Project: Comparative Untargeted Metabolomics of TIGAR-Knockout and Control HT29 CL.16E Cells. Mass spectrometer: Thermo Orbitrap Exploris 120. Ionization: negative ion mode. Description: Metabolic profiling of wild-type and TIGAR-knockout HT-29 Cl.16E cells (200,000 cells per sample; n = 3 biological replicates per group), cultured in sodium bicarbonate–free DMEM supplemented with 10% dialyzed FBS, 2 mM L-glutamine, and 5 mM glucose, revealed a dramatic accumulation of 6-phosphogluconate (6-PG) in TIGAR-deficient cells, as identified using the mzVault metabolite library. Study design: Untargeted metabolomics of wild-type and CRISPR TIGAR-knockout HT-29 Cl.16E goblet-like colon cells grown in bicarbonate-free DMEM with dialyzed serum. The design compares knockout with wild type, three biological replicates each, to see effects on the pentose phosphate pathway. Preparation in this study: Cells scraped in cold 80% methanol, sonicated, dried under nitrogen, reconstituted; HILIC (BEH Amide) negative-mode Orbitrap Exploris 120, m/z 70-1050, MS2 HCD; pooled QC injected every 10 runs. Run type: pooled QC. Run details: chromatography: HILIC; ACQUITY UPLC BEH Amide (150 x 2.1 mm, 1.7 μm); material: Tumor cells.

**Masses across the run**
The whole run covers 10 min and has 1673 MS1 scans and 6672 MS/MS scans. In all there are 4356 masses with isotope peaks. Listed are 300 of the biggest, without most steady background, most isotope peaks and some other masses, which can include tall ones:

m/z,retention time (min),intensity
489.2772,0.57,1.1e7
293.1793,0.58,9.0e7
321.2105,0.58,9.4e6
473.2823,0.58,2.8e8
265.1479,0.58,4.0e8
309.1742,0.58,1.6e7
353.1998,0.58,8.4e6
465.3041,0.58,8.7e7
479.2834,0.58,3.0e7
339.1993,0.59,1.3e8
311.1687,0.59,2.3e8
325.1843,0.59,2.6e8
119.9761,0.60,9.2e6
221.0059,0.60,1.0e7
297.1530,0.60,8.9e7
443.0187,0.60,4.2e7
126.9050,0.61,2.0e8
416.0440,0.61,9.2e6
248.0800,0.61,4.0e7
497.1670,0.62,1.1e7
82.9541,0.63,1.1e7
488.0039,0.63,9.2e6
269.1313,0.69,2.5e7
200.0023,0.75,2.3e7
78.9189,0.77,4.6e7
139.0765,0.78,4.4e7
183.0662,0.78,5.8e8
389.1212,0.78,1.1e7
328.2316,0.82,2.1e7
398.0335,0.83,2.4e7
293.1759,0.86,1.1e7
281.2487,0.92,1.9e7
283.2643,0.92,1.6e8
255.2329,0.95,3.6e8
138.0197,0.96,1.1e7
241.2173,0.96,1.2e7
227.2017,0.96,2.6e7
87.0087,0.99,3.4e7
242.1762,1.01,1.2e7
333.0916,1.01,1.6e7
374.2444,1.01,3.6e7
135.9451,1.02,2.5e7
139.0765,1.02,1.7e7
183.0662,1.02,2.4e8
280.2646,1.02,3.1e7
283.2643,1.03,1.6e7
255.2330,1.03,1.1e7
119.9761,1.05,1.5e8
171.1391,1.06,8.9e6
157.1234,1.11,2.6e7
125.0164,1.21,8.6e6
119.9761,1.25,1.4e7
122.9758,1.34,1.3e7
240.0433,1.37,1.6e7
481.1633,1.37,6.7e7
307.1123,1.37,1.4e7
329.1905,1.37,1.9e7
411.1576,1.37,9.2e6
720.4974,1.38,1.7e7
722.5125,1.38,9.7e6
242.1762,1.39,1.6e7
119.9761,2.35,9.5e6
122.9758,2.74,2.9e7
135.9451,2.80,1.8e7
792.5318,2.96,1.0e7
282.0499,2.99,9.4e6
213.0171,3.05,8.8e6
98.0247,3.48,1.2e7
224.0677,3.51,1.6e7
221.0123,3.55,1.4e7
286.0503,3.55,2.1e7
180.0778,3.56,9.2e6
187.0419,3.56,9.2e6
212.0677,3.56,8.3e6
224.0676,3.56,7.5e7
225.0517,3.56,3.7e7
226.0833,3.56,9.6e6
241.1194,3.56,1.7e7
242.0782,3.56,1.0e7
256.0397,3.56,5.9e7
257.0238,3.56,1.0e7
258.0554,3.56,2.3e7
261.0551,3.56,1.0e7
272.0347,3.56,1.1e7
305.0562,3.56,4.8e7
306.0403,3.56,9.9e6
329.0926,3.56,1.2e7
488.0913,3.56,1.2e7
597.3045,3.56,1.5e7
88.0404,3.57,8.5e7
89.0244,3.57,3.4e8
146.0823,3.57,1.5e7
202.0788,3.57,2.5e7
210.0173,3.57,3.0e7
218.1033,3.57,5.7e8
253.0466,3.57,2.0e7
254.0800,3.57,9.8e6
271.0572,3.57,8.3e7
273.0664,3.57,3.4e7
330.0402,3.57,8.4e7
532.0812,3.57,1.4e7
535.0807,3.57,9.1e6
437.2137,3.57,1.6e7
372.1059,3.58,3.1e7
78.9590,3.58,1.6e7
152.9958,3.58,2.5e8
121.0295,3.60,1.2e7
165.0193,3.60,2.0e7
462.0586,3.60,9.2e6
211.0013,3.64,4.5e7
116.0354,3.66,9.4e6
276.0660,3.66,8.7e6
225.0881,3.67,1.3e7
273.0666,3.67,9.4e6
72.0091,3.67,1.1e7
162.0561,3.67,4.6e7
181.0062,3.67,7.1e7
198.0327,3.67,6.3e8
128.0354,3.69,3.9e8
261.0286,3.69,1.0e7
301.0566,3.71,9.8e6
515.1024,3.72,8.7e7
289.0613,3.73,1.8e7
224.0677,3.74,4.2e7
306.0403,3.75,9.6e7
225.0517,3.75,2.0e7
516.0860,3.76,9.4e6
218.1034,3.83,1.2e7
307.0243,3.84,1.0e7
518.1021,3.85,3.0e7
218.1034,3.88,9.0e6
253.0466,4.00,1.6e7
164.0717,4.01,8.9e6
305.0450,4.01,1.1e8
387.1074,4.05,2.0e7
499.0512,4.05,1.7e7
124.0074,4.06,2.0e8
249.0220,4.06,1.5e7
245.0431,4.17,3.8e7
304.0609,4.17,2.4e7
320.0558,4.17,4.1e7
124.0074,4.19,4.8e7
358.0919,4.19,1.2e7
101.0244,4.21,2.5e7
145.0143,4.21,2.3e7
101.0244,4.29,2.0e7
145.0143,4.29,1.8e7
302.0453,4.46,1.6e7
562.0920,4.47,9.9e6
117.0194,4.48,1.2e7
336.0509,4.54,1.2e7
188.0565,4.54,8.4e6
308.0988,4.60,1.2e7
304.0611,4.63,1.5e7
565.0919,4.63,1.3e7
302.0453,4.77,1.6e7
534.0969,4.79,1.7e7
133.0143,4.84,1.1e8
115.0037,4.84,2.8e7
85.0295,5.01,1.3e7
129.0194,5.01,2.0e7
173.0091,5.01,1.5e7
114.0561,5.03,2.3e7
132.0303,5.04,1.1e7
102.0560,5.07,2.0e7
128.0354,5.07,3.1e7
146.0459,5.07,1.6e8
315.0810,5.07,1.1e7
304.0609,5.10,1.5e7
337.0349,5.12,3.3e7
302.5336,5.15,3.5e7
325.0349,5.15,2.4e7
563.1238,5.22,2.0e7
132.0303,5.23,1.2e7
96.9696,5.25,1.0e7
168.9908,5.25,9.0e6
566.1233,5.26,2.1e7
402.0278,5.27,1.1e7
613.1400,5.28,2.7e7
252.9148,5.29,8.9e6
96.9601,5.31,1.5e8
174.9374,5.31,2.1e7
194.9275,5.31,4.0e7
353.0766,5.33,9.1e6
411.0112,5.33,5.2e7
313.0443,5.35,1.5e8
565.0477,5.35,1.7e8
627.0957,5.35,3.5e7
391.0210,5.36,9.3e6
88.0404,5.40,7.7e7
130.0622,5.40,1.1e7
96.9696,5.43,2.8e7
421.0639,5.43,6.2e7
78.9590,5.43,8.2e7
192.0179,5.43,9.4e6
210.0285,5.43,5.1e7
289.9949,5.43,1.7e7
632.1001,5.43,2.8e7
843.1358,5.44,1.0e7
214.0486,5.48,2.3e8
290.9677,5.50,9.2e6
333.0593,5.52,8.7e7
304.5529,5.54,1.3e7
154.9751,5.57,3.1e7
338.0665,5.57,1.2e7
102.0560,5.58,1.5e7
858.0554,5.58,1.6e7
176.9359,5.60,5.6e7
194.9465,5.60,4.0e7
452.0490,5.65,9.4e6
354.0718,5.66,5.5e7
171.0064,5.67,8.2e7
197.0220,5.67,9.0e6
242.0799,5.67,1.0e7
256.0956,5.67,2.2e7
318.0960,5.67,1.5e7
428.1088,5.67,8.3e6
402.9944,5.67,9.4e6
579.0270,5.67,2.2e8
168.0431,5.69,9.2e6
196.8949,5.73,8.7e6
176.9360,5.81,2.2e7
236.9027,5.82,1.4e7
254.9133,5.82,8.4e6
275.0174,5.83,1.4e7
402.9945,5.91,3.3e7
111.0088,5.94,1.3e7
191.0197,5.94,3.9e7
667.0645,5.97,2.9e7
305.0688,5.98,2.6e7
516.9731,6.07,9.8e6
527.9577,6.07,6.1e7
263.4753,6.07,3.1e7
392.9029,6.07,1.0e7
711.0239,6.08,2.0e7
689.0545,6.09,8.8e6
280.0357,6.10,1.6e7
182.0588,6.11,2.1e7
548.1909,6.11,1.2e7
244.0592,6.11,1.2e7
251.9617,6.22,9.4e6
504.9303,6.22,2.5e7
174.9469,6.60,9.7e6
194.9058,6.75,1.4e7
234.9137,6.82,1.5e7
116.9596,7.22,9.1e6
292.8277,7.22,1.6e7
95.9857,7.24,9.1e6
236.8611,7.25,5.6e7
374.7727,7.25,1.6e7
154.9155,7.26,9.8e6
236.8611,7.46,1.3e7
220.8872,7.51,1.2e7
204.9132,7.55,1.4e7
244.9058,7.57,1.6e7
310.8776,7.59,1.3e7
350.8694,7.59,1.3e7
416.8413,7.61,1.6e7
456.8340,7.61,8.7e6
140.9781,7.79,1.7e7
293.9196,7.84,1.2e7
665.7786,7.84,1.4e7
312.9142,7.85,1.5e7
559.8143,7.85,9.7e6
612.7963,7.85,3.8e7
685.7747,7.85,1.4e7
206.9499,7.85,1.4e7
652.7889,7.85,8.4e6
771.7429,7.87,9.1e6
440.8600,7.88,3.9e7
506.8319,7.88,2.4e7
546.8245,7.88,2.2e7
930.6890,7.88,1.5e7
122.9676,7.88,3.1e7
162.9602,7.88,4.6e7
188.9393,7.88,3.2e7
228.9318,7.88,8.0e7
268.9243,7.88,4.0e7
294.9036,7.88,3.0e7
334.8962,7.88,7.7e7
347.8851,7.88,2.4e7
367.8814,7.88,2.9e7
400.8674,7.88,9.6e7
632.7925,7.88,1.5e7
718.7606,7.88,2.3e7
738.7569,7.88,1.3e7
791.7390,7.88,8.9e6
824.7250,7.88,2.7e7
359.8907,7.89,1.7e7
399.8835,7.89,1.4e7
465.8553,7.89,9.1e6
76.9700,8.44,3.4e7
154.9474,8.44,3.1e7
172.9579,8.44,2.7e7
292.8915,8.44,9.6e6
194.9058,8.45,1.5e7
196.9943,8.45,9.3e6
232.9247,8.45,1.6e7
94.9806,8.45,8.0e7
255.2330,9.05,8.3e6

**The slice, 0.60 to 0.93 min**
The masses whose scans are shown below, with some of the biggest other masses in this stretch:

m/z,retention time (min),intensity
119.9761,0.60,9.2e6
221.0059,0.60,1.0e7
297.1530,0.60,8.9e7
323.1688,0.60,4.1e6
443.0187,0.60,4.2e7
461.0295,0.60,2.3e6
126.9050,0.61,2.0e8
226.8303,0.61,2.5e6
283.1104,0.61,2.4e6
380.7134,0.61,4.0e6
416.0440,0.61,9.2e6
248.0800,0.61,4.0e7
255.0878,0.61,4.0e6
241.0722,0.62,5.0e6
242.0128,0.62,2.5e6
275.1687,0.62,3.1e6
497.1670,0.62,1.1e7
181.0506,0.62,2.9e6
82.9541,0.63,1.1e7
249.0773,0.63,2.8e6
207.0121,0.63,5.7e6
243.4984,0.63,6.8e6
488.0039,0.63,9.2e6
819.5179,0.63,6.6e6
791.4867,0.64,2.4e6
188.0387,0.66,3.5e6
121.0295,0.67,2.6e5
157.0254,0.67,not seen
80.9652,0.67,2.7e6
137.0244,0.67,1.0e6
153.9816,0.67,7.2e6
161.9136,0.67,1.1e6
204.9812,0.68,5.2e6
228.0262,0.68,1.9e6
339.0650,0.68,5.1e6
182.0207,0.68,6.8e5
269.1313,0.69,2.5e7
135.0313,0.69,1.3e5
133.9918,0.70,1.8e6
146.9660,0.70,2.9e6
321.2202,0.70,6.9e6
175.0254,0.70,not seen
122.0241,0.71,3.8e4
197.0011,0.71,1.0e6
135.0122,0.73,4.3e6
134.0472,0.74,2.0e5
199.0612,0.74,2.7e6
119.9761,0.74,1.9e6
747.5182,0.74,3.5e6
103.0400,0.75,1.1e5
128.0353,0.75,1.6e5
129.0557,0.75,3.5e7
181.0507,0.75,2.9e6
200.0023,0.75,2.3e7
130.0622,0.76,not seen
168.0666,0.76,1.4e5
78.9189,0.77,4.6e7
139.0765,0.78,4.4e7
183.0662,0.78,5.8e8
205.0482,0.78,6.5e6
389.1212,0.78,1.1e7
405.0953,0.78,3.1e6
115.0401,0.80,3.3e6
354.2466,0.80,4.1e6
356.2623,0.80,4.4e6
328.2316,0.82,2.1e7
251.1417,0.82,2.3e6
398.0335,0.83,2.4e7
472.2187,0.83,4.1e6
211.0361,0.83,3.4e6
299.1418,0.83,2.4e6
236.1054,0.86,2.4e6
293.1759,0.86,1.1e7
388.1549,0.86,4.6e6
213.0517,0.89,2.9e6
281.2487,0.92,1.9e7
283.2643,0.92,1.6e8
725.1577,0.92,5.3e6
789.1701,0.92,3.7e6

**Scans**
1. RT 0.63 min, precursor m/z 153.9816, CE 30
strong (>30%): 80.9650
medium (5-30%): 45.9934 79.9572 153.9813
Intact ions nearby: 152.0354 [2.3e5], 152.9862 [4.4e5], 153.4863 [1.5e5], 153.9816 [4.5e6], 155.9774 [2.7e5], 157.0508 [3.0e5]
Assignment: Likely formula C2H5NO5S ([M-H]-, ion C2H4NO5S-). (p = 1.00).
Candidates for C2H5NO5S [M-H]-, with the chance of each:
2-nitroethanesulfonic acid, O=[N+]([O-])CCS(=O)(=O)O (58%)
none of these (42%)
Assigned peaks:
m/z 153.9813 C2H4NO5S- (precursor)
m/z 80.9650 HO3S- loss of C2H3NO2

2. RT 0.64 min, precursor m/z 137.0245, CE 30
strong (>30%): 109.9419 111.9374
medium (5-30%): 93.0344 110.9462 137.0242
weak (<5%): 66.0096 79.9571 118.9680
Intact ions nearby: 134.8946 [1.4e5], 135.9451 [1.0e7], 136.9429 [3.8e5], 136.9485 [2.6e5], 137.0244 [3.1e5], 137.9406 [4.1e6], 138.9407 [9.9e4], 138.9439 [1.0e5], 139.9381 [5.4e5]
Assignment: Likely formula C7H6O3 ([M-H]-, ion C7H5O3-). Much of the strong signal is not assigned to this ion. The spectrum may be mixed.

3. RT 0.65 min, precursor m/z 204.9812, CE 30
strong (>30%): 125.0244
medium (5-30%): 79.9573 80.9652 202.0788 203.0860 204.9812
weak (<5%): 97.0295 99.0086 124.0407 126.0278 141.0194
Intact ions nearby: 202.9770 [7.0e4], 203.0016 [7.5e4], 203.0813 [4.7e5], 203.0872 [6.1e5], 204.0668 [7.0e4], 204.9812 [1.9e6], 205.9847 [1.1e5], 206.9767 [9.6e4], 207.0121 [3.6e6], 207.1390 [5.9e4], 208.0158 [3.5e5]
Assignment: Likely formula C6H6O6S ([M-H]-, ion C6H5O6S-). (p = 0.95). Likely class: Organic sulfuric acids and derivatives.
Candidates for C6H6O6S [M-H]-, with the chance of each:
Pyrogallol-2-O-sulfate, O=S(=O)(O)Oc1c(O)cccc1O (6%)
4-hydroxycatechol sulfate, O=S(=O)(O)Oc1cc(O)ccc1O (6%)
Pyrogallol-1-O-sulphate, O=S(=O)(O)Oc1cccc(O)c1O (4%)
(3,4-dihydroxyphenyl) hydrogen sulfate, O=S(=O)(O)Oc1ccc(O)c(O)c1 (in silico) (4%)
none of these (80%)
Assigned peaks:
m/z 204.9812 C6H5O6S- (precursor)
m/z 125.0244 C6H5O3- loss of SO3
m/z 97.0295 C5H5O2-
m/z 80.9652 HO3S-

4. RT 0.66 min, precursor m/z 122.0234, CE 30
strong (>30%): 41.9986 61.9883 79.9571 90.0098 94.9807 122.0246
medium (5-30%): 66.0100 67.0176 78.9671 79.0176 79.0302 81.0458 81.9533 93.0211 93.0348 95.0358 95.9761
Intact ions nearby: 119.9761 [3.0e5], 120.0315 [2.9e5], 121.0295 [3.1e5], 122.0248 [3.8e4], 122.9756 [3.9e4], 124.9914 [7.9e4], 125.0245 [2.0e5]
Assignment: Best ion formula, uncertain: C6H4NO2-.

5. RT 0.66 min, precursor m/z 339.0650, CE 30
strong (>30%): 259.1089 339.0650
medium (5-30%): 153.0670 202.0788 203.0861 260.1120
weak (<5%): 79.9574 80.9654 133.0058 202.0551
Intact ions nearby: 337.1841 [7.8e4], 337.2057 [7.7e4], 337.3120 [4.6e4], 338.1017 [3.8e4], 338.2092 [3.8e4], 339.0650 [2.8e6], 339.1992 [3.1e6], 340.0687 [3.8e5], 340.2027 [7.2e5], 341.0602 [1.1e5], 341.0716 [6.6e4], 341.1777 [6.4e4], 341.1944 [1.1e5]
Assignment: Precursor loses SO3 to 259.1089. Small ions: 153.0670 C7H9N2O2-. Tentative formulas, best first: C14H15N2O6S-, score 0.41. The spectrum may be mixed.

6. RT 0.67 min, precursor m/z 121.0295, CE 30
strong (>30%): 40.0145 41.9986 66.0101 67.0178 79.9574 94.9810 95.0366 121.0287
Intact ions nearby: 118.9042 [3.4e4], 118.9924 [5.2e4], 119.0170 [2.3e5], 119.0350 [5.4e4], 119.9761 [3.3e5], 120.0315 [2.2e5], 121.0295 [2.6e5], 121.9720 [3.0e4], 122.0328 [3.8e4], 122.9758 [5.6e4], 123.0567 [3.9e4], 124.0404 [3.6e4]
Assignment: Best ion formula, uncertain: C7H5O2-.

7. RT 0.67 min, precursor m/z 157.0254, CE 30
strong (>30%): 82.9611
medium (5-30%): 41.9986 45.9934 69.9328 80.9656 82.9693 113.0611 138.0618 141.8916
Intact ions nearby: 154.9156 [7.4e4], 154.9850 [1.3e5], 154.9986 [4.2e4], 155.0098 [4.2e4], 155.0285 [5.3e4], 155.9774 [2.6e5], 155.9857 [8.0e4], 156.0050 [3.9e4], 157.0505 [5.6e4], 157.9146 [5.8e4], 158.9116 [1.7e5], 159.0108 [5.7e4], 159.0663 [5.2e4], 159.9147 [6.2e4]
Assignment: Ion formula C5H5N2O4-; adduct and structure open. A better scan would help confirm this. Much of the strong signal is not assigned to this ion.

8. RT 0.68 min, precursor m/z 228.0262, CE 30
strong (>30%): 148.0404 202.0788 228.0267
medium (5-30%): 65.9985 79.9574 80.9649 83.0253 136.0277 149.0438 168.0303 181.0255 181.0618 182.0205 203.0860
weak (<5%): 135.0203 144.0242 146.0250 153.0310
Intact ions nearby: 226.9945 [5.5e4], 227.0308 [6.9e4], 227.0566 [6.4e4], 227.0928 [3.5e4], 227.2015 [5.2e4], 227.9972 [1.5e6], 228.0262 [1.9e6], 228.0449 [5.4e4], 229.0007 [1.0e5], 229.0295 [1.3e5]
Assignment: Best ion formula, uncertain: C7H6N3O6-. This ion alone may not settle the call.

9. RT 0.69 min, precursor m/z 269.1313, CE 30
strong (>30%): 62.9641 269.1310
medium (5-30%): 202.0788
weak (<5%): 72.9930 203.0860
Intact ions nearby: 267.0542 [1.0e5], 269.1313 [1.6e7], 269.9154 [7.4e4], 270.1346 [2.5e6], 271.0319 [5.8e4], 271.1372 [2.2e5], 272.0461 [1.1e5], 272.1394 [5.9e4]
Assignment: Best ion formula, uncertain: C14H22O3P-. (p = 0.57).
Candidates for C14H23O3P [M-H]-, with the chance of each:
(2,4-ditert-butylphenyl) dihydrogen phosphite, CC(C)(C)c1ccc(OP(O)O)c(C(C)(C)C)c1 (13%)
(3,5-ditert-butylphenyl) dihydrogen phosphite, CC(C)(C)c1cc(OP(O)O)cc(C(C)(C)C)c1 (3%)
none of these (84%)

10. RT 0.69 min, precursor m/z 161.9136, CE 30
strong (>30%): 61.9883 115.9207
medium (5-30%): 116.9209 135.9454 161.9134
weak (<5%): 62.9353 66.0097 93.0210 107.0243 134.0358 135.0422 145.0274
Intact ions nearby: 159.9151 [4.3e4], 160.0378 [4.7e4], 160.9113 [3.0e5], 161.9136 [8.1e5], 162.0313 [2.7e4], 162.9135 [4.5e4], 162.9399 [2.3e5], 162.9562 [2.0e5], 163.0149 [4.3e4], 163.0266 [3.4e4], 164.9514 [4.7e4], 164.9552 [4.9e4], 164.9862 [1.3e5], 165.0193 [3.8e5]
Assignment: Likely inorganic or metal-containing ion. (p = 0.80)

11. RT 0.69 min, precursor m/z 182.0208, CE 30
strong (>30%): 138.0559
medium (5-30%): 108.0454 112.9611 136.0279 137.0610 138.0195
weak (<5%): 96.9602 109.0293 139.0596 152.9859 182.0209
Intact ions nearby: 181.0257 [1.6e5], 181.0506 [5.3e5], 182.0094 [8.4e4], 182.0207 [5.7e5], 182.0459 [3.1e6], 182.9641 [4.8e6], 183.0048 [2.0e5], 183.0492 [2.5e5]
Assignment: Likely formula C6H5N3O4 ([M-H]-, ion C6H4N3O4-). Much of the strong signal is not assigned to this ion. The spectrum may be mixed.

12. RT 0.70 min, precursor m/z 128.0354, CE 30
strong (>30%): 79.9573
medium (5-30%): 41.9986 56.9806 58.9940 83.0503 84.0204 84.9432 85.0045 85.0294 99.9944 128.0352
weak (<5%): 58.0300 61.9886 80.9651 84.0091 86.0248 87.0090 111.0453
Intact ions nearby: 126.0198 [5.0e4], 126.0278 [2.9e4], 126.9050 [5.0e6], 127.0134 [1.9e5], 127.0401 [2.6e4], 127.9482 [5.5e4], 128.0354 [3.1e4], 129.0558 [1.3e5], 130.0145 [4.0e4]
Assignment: Best ion formula, uncertain: C5H6NO3-. The spectrum may be mixed.

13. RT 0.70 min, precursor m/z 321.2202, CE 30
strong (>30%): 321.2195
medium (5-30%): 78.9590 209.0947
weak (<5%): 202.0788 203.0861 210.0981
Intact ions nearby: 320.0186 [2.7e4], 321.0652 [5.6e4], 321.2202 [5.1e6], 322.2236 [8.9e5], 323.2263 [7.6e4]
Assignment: Likely formula C16H35O4P ([M-H]-, ion C16H34O4P-). (p = 0.97). Likely class: Organic phosphoric acids and derivatives.
Candidates for C16H35O4P [M-H]-, with the chance of each:
Bis(2-ethylhexyl) phosphate, CCCCC(CC)COP(=O)(O)OCC(CC)CCCC (16%)
dioctyl hydrogen phosphate, CCCCCCCCOP(=O)(O)OCCCCCCCC (8%)
hexadecyl dihydrogen phosphate, CCCCCCCCCCCCCCCCOP(=O)(O)O (3%)
none of these (73%)
Assigned peaks:
m/z 321.2195 C16H34O4P- (precursor)
m/z 209.0947 C8H18O4P-
m/z 78.9590 O3P-

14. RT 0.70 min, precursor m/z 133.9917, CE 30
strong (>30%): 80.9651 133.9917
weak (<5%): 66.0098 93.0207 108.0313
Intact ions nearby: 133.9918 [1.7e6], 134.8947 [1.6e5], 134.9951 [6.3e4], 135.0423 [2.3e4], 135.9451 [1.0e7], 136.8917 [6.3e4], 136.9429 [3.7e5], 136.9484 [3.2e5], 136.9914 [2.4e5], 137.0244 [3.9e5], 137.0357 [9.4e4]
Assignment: Likely formula C3H5NO3S ([M-H]-, ion C3H4NO3S-). (p = 0.92).
Candidates for C3H5NO3S [M-H]-, with the chance of each:
2-cyanoethanesulfonic acid, N#CCCS(=O)(=O)O (20%)
none of these (80%)
Assigned peaks:
m/z 133.9917 C3H4NO3S- (precursor)
m/z 80.9651 HO3S- loss of C3H3N

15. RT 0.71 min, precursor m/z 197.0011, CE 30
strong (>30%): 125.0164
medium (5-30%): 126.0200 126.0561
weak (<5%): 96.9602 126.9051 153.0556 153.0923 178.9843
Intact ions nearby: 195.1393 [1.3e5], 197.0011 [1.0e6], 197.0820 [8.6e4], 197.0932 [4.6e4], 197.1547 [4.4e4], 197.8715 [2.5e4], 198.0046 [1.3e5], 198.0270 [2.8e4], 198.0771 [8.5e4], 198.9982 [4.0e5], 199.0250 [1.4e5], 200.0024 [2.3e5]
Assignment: Likely formula C9H7ClO3 ([M-H]-, ion C9H6ClO3-). (p = 0.96). Likely class: Benzene and substituted derivatives.
Candidates for C9H7ClO3 [M-H]-, with the chance of each:
3-(4-chlorophenyl)-2-oxopropanoic acid, O=C(O)C(=O)Cc1ccc(Cl)cc1 (6%)
3-(3-chlorophenyl)-2-oxopropanoic acid, O=C(O)C(=O)Cc1cccc(Cl)c1 (4%)
none of these (90%)
Assigned peaks:
m/z 125.0164 C7H6Cl- loss of C2O3

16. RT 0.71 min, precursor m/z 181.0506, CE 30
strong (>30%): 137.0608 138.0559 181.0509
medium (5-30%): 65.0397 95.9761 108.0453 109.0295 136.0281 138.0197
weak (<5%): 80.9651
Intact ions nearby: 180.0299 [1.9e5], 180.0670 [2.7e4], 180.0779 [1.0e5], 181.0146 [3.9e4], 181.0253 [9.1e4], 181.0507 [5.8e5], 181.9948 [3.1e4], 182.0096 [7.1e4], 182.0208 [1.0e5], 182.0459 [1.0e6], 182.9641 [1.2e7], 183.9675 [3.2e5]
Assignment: Ion formula C9H9O4-; adduct and structure open.

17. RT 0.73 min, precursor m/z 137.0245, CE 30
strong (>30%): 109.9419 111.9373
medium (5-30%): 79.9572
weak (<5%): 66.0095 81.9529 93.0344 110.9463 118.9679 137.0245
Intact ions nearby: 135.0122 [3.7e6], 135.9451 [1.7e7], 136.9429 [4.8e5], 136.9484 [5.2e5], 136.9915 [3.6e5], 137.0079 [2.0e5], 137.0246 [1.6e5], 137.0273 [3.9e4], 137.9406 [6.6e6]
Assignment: Likely formula C7H6O3 ([M-H]-, ion C7H5O3-). Much of the strong signal is not assigned to this ion. The spectrum may be mixed.

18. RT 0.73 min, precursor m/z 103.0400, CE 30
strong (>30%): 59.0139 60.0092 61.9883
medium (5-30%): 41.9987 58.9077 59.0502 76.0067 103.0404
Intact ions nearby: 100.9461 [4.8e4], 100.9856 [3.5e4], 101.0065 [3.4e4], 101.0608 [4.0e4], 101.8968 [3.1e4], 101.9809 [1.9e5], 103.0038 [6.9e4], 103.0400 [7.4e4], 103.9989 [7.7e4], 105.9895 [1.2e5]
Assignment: Ion formula C4H7O3-; adduct and structure open.

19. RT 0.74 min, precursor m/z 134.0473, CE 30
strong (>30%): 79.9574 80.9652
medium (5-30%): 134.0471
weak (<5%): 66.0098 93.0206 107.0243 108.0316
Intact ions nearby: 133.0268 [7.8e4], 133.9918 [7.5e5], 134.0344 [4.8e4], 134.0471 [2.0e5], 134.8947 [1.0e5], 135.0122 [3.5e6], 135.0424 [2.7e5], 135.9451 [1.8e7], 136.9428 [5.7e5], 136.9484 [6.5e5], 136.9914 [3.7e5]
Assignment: Ion formula C5H4N5-; adduct and structure open. A better scan would help confirm this. Much of the strong signal is not assigned to this ion. The spectrum may be mixed.

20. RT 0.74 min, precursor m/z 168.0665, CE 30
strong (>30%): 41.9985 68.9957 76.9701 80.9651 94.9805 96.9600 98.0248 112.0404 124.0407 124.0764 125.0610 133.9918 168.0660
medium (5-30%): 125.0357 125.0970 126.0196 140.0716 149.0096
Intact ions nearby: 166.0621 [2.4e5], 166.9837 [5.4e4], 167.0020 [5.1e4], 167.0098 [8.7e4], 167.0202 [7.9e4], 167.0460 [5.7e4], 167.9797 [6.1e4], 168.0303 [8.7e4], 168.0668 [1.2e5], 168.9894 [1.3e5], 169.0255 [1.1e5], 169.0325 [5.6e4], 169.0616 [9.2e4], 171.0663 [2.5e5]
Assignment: Best ion formula, uncertain: C8H10NO3-. A better scan would help confirm this. The spectrum may be mixed.

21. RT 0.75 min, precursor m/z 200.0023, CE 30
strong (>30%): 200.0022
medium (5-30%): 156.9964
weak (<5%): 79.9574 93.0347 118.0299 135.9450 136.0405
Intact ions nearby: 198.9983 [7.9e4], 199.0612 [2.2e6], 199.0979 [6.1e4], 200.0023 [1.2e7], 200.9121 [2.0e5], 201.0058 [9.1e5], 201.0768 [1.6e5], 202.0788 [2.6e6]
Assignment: Likely formula C7H7NO4S ([M-H]-, ion C7H6NO4S-). (p = 0.98).
Candidates for C7H7NO4S [M-H]-, with the chance of each:
2-carbamoylbenzenesulfonic acid, NC(=O)c1ccccc1S(=O)(=O)O (12%)
3-carbamoylbenzene-1-sulfonic acid, NC(=O)c1cccc(S(=O)(=O)O)c1 (11%)
4-carbamoylbenzenesulfonic acid, NC(=O)c1ccc(S(=O)(=O)O)cc1 (4%)
none of these (73%)
Assigned peaks:
m/z 200.0022 C7H6NO4S- (precursor)
m/z 156.9964 C6H5O3S- loss of HNCO
m/z 136.0405 C7H6NO2- loss of O2S
m/z 118.0299 C7H4NO- loss of H2O3S
m/z 93.0347 C6H5O-

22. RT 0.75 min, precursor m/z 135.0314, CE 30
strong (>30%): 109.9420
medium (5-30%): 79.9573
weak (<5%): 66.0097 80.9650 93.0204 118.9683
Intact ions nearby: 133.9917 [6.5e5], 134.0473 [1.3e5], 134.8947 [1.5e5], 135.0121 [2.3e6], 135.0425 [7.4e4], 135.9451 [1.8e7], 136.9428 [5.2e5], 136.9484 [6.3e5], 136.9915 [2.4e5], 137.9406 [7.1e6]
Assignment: Best ion formula, uncertain: C5H3N4O-. Much of the strong signal is not assigned to this ion.

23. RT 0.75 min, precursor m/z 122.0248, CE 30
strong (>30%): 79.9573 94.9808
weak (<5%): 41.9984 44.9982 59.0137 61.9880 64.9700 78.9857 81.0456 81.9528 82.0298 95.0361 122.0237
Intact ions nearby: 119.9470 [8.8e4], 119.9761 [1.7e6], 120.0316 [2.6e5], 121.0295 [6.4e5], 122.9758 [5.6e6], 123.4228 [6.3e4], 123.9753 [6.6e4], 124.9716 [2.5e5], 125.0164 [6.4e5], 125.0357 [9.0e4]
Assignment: Best ion formula, uncertain: C6H4NO2-. Much of the strong signal is not assigned to this ion.

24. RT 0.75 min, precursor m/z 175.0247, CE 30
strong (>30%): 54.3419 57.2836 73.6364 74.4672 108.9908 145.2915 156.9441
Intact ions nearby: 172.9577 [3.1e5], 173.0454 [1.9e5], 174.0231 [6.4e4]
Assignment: Best ion formula, uncertain: C6H7O6-. A better scan would help confirm this. Much of the strong signal is not assigned to this ion.

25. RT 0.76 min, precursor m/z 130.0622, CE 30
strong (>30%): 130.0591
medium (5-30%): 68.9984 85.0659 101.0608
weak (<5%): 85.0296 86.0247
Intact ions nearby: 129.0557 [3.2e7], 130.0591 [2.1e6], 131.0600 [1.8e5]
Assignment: Best ion formula, uncertain: C4H8N3O2-.

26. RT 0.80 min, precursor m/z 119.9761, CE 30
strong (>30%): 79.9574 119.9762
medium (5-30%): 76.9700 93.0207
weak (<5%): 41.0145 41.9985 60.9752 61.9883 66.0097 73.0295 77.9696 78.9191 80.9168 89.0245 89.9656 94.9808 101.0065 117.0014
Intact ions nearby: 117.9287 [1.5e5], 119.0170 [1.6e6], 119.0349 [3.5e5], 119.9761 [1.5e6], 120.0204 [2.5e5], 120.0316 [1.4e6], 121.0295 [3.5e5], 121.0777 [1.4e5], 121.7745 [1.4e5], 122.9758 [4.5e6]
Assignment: Likely formula C2H3NO3S ([M-H]-, ion C2H2NO3S-). (p = 0.85) The spectrum may be mixed.
Candidates for C2H3NO3S [M-H]-, with the chance of each:
1,1-dioxothiazetidin-3-one, O=C1CS(=O)(=O)N1 (18%)
N-(oxomethylidene)methanesulfonamide, CS(=O)(=O)N=C=O (18%)
none of these (64%)
Assigned peaks:
m/z 119.9762 C2H2NO3S- (precursor)
m/z 89.9656 CNO2S- loss of CH2O
m/z 76.9700 CHO2S- loss of HNCO

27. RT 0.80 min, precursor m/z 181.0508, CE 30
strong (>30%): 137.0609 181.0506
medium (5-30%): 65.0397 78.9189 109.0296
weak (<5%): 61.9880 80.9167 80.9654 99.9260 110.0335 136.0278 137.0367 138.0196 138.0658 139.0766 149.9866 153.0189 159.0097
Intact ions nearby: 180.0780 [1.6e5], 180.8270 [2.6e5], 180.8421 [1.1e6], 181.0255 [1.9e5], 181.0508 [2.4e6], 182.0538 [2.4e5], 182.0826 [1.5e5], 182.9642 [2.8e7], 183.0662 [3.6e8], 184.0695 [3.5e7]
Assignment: Likely formula C9H10O4 ([M-H]-, ion C9H9O4-). (p = 0.96).
Assigned peaks:
m/z 181.0506 C9H9O4- (precursor)
m/z 137.0609 C8H9O2- loss of CO2
m/z 109.0296 C6H5O2- loss of C3H4O2
m/z 65.0397 C5H5-

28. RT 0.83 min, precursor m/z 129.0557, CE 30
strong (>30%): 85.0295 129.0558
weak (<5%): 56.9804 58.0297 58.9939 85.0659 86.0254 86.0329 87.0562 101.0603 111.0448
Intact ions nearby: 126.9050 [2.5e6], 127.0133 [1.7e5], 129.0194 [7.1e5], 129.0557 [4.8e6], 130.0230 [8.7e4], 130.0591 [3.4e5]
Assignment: Ion formula C6H9O3-; adduct and structure open. (p = 1.00).
Assigned peaks:
m/z 129.0558 C6H9O3- (precursor)
m/z 85.0295 C4H5O2- loss of C2H4O

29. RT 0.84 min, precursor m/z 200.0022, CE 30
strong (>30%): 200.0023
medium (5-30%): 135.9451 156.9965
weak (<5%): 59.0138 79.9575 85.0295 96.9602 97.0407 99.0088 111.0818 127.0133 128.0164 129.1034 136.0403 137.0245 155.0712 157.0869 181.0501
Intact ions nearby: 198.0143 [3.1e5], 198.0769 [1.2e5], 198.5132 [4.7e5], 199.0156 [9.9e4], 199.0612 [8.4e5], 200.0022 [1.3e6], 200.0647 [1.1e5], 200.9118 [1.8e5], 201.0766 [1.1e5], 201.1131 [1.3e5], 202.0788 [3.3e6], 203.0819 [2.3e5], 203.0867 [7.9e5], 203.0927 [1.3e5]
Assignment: Ion formula C7H6NO4S-; adduct and structure open. A better scan would help confirm this.

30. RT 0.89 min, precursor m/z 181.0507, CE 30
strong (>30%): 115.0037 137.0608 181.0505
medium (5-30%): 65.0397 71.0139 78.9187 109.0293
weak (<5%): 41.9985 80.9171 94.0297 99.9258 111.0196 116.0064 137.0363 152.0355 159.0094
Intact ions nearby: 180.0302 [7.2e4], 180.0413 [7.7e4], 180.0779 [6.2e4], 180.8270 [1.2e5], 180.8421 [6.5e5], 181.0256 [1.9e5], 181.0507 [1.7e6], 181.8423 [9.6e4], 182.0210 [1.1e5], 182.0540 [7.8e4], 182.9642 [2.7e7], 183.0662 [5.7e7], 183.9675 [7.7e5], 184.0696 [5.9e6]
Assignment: Likely formula C9H10O4 ([M-H]-, ion C9H9O4-). (p = 0.97).
Candidates for C9H10O4 [M-H]-, with the chance of each:
O=C(O)C1C2C=CC(C2)C1C(=O)O (35%)
bicyclo[2.2.1]hept-5-ene-1,3-dicarboxylic acid, O=C(O)C1CC2(C(=O)O)C=CC1C2 (4%)
none of these (61%)
Assigned peaks:
m/z 181.0505 C9H9O4- (precursor)
m/z 137.0608 C8H9O2- loss of CO2
m/z 115.0037 C4H3O4- loss of C5H6
m/z 109.0293 C6H5O2- loss of C3H4O2
m/z 71.0139 C3H3O2-
m/z 65.0397 C5H5-

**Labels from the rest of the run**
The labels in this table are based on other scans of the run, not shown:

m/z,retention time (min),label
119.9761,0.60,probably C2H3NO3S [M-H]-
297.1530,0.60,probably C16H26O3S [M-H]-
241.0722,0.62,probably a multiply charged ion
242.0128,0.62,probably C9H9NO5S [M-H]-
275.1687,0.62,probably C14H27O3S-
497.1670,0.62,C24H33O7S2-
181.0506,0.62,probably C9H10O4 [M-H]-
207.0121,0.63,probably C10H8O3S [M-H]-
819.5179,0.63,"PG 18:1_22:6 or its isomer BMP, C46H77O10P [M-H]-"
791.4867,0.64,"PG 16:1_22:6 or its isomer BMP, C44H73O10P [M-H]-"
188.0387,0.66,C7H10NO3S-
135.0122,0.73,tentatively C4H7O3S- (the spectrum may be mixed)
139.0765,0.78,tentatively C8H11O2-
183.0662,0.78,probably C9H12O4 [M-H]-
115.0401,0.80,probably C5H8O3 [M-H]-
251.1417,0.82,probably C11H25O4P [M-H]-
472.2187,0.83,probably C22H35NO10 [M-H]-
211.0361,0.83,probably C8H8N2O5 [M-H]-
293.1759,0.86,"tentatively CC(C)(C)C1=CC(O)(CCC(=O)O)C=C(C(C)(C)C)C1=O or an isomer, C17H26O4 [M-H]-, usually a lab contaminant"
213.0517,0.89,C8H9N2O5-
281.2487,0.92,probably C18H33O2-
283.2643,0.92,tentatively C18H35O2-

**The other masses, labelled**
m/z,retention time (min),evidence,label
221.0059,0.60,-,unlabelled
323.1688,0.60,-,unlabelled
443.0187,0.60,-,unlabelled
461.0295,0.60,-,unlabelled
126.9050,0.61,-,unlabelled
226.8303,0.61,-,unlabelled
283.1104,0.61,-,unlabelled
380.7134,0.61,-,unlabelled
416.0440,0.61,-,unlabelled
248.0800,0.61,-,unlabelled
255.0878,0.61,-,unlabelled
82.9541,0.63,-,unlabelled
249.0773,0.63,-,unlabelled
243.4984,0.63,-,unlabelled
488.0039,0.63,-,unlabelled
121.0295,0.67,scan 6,tentatively C7H5O2-
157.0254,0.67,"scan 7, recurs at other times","probably C5H5N2O4- (the spectrum may be mixed) (not in the survey scan, so doubtful) (perhaps background, or a peak's tail)"
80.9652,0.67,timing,probably an in-source fragment of the molecule that gives 153.9816 (C2H5NO5S)
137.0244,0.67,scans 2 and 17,probably C7H6O3 [M-H]- (the spectrum may be mixed)
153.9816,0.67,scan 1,probably C2H5NO5S [M-H]-
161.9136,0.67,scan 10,probably an inorganic or metal-containing ion
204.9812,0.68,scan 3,probably C6H6O6S [M-H]-
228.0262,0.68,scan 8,tentatively C7H6N3O6-
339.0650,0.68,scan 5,unlabelled
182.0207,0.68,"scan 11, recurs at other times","probably C6H5N3O4 [M-H]- (the spectrum may be mixed) (perhaps background, or a peak's tail)"
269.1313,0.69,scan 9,tentatively C14H22O3P-
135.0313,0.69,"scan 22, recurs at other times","tentatively C5H3N4O- (the spectrum may be mixed) (perhaps background, or a peak's tail)"
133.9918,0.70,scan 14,probably C3H5NO3S [M-H]-
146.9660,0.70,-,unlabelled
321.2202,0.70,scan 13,probably C16H35O4P [M-H]-
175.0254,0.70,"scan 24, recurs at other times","tentatively C6H7O6- (the spectrum may be mixed) (not in the survey scan, so doubtful) (perhaps background, or a peak's tail)"
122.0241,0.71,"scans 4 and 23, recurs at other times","tentatively C6H4NO2- (perhaps background, or a peak's tail)"
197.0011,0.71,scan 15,probably C9H7ClO3 [M-H]-
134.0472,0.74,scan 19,probably C5H4N5- (the spectrum may be mixed)
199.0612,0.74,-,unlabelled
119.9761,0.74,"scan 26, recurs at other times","probably C2H3NO3S [M-H]- (the spectrum may be mixed) (perhaps background, or a peak's tail)"
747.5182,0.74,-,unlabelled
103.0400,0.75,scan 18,probably C4H7O3-
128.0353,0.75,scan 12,tentatively C5H6NO3- (the spectrum may be mixed)
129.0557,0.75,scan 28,C6H9O3-
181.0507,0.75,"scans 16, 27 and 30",probably C9H10O4 [M-H]-
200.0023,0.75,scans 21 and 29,probably C7H7NO4S [M-H]-
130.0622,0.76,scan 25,"tentatively C4H8N3O2- (not in the survey scan, so doubtful)"
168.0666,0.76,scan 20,tentatively C8H10NO3- (the spectrum may be mixed)
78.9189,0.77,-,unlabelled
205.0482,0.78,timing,probably [M+Na-2H]- of the molecule that gives 183.0662 (C9H12O4)
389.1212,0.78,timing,probably [2M+Na-2H]- of the molecule that gives 183.0662 (C9H12O4)
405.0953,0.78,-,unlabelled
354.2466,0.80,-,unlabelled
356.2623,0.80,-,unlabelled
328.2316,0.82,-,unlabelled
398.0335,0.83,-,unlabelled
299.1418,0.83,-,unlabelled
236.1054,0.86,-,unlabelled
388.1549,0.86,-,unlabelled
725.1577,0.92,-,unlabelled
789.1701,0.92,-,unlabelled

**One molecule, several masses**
- At 0.67 min, 2 masses probably come from one molecule, C2H5NO5S: 153.9816 [M-H]- and 80.9652 fragment.
- At 0.78 min, 3 masses probably come from one molecule, C9H12O4: 183.0662 [M-H]-, 205.0482 [M+Na-2H]- and 389.1212 [2M+Na-2H]-.